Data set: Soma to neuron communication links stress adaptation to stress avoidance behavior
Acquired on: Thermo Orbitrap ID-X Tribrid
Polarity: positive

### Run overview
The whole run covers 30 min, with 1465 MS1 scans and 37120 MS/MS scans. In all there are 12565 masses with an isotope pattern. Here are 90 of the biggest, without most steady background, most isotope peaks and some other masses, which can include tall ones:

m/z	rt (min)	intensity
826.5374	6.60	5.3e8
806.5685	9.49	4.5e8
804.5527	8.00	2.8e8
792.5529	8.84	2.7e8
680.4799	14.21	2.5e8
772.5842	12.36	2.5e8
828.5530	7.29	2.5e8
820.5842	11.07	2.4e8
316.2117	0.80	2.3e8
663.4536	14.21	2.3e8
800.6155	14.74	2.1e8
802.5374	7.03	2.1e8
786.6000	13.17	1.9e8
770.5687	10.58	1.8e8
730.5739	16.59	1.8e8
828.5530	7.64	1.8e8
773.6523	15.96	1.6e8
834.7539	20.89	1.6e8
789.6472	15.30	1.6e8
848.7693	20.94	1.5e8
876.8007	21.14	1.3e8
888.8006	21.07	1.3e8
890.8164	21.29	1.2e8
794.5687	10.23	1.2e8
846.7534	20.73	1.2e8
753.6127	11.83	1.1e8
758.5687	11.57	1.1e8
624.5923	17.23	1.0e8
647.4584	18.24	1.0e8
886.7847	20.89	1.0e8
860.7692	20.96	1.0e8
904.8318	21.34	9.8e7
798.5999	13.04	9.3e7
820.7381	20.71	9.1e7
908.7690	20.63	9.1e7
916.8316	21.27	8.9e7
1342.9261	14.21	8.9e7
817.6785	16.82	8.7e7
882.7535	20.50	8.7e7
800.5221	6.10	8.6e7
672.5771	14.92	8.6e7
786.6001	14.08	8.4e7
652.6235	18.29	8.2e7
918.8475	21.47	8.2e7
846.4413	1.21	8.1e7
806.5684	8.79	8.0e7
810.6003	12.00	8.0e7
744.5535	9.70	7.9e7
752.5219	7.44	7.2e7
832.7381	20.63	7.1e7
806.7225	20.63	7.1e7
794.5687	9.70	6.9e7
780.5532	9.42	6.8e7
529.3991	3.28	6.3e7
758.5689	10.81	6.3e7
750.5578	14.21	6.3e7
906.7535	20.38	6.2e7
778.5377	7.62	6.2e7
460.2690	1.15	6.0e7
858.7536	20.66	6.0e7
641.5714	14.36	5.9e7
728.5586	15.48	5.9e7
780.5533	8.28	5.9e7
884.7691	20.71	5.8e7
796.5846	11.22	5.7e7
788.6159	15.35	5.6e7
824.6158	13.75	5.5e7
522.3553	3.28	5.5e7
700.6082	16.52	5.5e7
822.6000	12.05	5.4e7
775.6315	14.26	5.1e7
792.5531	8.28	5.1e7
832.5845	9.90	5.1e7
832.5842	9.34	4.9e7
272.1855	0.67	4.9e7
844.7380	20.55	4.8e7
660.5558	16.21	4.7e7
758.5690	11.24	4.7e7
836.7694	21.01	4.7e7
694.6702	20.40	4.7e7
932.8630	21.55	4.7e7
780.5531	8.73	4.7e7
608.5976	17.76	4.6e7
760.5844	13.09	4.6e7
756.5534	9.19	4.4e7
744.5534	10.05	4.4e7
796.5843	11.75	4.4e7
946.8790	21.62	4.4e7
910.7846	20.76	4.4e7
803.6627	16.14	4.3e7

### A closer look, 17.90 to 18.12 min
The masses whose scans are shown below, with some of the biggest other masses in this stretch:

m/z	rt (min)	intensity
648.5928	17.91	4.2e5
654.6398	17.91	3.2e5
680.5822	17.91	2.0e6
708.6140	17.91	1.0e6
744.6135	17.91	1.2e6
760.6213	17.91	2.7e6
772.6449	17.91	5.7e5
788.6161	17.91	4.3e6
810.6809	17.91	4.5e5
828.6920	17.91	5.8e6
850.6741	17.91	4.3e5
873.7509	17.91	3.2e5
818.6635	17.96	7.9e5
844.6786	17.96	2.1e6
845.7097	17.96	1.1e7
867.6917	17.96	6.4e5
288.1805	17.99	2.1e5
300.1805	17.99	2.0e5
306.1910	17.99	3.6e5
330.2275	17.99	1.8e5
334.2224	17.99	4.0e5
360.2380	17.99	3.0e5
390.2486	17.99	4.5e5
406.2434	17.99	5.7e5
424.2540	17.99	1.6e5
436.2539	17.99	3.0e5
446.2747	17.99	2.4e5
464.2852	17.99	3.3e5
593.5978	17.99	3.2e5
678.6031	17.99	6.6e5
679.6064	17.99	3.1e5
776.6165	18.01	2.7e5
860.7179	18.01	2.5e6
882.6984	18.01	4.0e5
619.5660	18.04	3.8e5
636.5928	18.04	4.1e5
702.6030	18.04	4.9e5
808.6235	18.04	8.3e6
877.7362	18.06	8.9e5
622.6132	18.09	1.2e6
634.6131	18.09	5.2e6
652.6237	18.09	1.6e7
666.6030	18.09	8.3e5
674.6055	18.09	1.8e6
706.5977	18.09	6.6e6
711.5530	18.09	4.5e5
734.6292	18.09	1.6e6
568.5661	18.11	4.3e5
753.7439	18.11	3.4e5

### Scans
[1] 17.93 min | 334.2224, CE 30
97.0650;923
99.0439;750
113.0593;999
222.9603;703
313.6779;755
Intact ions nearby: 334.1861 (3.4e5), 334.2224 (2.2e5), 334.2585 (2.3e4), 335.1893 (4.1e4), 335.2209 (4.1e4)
Tentative composition C16H32NO6+. Estimated probability 0.71. The spectrum may be mixed.
Peak assignments:
m/z 113.0593 C6H9O2+
m/z 99.0439 C5H7O2+
m/z 97.0650 C6H9O+

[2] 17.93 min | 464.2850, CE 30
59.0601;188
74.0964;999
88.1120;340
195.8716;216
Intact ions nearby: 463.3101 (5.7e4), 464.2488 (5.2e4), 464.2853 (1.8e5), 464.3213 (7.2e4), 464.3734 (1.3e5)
Tentative composition C22H42NO9+. This ion alone may not settle the call. Estimated probability 0.78. The spectrum may be mixed.
Peak assignments:
m/z 88.1120 C5H14N+
m/z 74.0964 C4H12N+

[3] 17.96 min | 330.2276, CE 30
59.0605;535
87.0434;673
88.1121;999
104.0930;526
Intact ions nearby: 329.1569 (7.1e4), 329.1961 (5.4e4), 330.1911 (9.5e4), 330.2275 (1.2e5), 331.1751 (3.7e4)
Ion formula C17H32NO5+; adduct and structure open. Estimated probability 0.95.
Peak assignments:
m/z 88.1121 C5H14N+
m/z 87.0434 C4H7O2+

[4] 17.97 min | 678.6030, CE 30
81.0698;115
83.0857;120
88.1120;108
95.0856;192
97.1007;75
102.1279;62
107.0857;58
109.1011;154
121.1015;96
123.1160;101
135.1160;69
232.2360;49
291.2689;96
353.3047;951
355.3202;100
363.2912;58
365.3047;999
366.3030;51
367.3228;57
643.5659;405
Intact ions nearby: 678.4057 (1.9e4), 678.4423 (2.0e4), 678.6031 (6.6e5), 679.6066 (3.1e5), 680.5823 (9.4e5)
Ion formula C42H80NO5+; adduct and structure open. Estimated probability 1.00. Class: Glycerolipids.
Peak assignments:
m/z 643.5659 C42H75O4+
m/z 365.3047 C23H41O3+
m/z 355.3202 C22H43O3+
m/z 353.3047 C22H41O3+
m/z 135.1160 C10H15+
m/z 123.1160 C9H15+
m/z 121.1015 C9H13+
m/z 109.1011 C8H13+
m/z 107.0857 C8H11+
m/z 97.1007 C7H13+
m/z 95.0856 C7H11+
m/z 83.0857 C6H11+
m/z 81.0698 C6H9+

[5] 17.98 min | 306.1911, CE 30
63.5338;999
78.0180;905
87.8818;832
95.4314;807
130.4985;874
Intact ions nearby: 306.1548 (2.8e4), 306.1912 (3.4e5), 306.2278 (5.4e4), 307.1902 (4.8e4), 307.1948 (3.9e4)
Tentative composition C14H28NO6+. This ion alone may not settle the call. Much of the strong signal is not assigned to this ion.

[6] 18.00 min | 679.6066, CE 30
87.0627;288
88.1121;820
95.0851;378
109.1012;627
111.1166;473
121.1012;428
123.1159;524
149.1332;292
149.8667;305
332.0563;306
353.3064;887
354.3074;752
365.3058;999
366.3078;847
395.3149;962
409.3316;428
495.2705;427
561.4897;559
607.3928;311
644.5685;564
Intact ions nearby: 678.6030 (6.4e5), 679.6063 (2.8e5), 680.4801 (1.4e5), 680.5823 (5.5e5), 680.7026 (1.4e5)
Tentative composition C42H80NO5+. The selected precursor is its M+1 isotope peak.

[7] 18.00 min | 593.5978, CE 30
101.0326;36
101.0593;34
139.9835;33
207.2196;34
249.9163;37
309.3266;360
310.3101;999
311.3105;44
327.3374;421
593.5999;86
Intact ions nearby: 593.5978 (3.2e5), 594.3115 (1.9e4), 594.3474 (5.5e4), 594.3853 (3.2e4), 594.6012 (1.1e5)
[M+H]+ of C38H76N2O2; probably CCCCCCCCCCCCCCCCCC(=O)NCCNC(=O)CCCCCCCCCCCCCCCCC or a near isomer. Estimated probability 0.75.
Peak assignments:
m/z 593.5999 C38H77N2O2+ precursor
m/z 310.3101 C20H40NO+
m/z 309.3266 C20H41N2+

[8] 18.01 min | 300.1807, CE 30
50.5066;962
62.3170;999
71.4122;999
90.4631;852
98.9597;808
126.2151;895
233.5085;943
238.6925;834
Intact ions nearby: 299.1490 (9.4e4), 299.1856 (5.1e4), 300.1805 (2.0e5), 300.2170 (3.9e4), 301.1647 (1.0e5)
Tentative composition C15H26NO5+. This scan alone may not settle the call. Much of the strong signal is not assigned to this ion.

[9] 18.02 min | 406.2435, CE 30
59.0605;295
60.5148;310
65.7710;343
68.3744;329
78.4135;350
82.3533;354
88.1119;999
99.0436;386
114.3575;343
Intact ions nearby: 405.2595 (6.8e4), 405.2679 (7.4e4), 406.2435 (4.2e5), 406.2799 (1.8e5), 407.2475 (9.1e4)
Tentative composition C19H36NO8+. This scan alone may not settle the call. Much of the strong signal is not assigned to this ion.

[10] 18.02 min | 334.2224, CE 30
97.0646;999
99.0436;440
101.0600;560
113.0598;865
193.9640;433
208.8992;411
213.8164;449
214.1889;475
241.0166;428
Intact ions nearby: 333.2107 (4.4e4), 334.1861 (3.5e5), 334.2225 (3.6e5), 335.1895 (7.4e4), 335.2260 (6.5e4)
Tentative composition C16H32NO6+. Estimated probability 0.84. The spectrum may be mixed.
Peak assignments:
m/z 113.0598 C6H9O2+
m/z 101.0600 C5H9O2+
m/z 99.0436 C5H7O2+
m/z 97.0646 C6H9O+

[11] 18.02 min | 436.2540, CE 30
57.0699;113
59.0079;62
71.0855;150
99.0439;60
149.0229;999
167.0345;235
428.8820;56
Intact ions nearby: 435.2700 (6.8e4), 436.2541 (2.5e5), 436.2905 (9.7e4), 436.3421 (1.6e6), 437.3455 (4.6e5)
By mass alone: 99.0439 C5H7O2+, 71.0855 C5H11+, 57.0699 C4H9+. Formula: undetermined. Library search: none. The spectrum may be mixed.

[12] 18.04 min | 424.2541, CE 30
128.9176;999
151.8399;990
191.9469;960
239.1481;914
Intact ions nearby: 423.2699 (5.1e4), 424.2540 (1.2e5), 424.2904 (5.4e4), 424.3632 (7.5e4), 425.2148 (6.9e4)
Tentative composition C19H38NO9+. This ion alone may not settle the call. Much of the strong signal is not assigned to this ion. The spectrum may be mixed.

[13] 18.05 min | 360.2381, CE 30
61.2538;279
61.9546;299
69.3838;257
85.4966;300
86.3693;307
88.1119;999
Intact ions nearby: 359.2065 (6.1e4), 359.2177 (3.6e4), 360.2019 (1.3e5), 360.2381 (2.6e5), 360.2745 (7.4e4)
Tentative composition C18H34NO6+. This scan alone may not settle the call. Much of the strong signal is not assigned to this ion.

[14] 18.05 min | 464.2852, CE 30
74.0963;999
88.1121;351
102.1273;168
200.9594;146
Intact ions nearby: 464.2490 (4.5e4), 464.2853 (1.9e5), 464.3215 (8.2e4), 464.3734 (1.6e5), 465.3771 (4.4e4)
Tentative composition C22H42NO9+. This ion alone may not settle the call. Estimated probability 0.77. The spectrum may be mixed.
Peak assignments:
m/z 102.1273 C6H16N+
m/z 88.1121 C5H14N+
m/z 74.0963 C4H12N+

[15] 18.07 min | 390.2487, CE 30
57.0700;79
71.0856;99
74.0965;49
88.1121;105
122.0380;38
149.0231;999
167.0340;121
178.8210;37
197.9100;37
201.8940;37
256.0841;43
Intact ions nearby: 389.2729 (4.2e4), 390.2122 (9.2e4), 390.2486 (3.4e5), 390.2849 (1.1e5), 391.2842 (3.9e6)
By mass alone: 88.1121 C5H14N+, 71.0856 C5H11+, 57.0700 C4H9+. Formula: undetermined. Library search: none.

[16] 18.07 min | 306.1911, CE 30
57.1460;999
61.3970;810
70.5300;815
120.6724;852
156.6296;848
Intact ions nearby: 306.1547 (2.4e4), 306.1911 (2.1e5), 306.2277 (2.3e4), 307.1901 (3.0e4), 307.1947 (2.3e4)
Tentative composition C14H28NO6+. This ion alone may not settle the call. Much of the strong signal is not assigned to this ion.

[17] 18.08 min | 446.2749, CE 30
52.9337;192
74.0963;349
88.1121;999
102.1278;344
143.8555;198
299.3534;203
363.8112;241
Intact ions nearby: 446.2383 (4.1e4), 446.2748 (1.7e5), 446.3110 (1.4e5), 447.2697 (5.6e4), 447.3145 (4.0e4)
By mass alone: 102.1278 C6H16N+, 88.1121 C5H14N+, 74.0963 C4H12N+. Tentative formulas, best first: C22H40NO8+, score 0.53. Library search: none. The spectrum may be mixed.

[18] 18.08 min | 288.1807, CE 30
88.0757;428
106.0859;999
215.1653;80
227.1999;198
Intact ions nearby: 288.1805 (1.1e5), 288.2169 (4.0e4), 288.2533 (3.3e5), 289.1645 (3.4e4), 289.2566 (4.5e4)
Tentative composition C14H26NO5+. This scan alone may not settle the call. Estimated probability 0.89. The spectrum may be mixed.
Peak assignments:
m/z 106.0859 C4H12NO2+
m/z 88.0757 C4H10NO+

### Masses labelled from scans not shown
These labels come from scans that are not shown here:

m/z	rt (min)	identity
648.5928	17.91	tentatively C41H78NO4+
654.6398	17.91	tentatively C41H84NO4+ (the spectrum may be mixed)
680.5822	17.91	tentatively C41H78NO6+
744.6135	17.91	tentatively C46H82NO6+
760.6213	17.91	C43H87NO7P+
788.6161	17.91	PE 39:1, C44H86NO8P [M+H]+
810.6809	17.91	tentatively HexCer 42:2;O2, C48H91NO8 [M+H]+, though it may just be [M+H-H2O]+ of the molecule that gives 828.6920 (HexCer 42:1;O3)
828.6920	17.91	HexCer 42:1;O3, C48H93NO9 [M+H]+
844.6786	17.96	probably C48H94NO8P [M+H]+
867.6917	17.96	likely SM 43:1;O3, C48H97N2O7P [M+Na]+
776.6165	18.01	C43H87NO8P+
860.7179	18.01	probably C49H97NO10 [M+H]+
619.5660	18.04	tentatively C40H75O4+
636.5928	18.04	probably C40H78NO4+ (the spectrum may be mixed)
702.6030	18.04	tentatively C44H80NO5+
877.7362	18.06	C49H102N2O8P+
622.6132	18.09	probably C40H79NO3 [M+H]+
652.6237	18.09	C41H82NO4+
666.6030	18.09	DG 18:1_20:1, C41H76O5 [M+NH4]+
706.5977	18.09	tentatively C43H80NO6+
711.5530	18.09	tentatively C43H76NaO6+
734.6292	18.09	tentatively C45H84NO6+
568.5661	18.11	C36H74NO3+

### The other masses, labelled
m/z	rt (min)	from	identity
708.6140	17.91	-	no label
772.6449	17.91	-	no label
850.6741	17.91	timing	probably [M+Na]+ of the molecule that gives 828.6920 (HexCer 42:1;O3)
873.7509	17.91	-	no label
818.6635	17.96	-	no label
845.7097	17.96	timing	probably [M+H]+ of the molecule that gives 867.6917 (likely SM 43:1;O3)
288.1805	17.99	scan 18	tentatively C14H26NO5+ (the spectrum may be mixed)
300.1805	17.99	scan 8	tentatively C15H26NO5+ (the spectrum may be mixed)
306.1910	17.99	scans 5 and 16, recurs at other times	tentatively C14H28NO6+ (the spectrum may be mixed) (perhaps background, or a peak's tail)
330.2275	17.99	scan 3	C17H32NO5+
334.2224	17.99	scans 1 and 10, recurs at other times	tentatively C16H32NO6+ (the spectrum may be mixed) (perhaps background, or a peak's tail)
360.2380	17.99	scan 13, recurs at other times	tentatively C18H34NO6+ (the spectrum may be mixed) (perhaps background, or a peak's tail)
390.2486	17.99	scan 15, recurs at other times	no label (perhaps background, or a peak's tail)
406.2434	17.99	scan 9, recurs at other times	tentatively C19H36NO8+ (the spectrum may be mixed) (perhaps background, or a peak's tail)
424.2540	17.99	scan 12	tentatively C19H38NO9+ (the spectrum may be mixed)
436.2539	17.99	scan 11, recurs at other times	no label (perhaps background, or a peak's tail)
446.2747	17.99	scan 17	no label
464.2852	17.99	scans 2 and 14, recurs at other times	tentatively C22H42NO9+ (the spectrum may be mixed) (perhaps background, or a peak's tail)
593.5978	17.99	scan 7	likely CCCCCCCCCCCCCCCCCC(=O)NCCNC(=O)CCCCCCCCCCCCCCCCC or an isomer, C38H76N2O2 [M+H]+, usually a lab contaminant
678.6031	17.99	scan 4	C42H80NO5+
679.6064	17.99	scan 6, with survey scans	probably an isotope peak of 678.6031
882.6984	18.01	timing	probably [M+Na]+ of the molecule that gives 860.7179 (C49H97NO10)
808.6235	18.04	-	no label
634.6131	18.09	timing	probably [M+H-H2O]+ of the molecule that gives 652.6237 (C41H81NO4)
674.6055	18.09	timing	probably [M+Na]+ of the molecule that gives 652.6237 (C41H81NO4)
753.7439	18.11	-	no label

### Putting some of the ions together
- At 17.91 min, 2 masses probably come from one molecule, HexCer 42:1;O3 (C48H93NO9): 828.6920 [M+H]+ and 850.6741 [M+Na]+.
- At 17.96 min, 2 masses probably come from one molecule, likely SM 43:1;O3 (C48H97N2O7P): 867.6917 [M+Na]+ and 845.7097 [M+H]+.
- At 18.01 min, 2 masses probably come from one molecule, C49H97NO10: 860.7179 [M+H]+ and 882.6984 [M+Na]+.
- At 18.09 min, 3 masses probably come from one molecule, C41H81NO4: 652.6237 [M+H]+, 674.6055 [M+Na]+ and 634.6131 [M+H-H2O]+.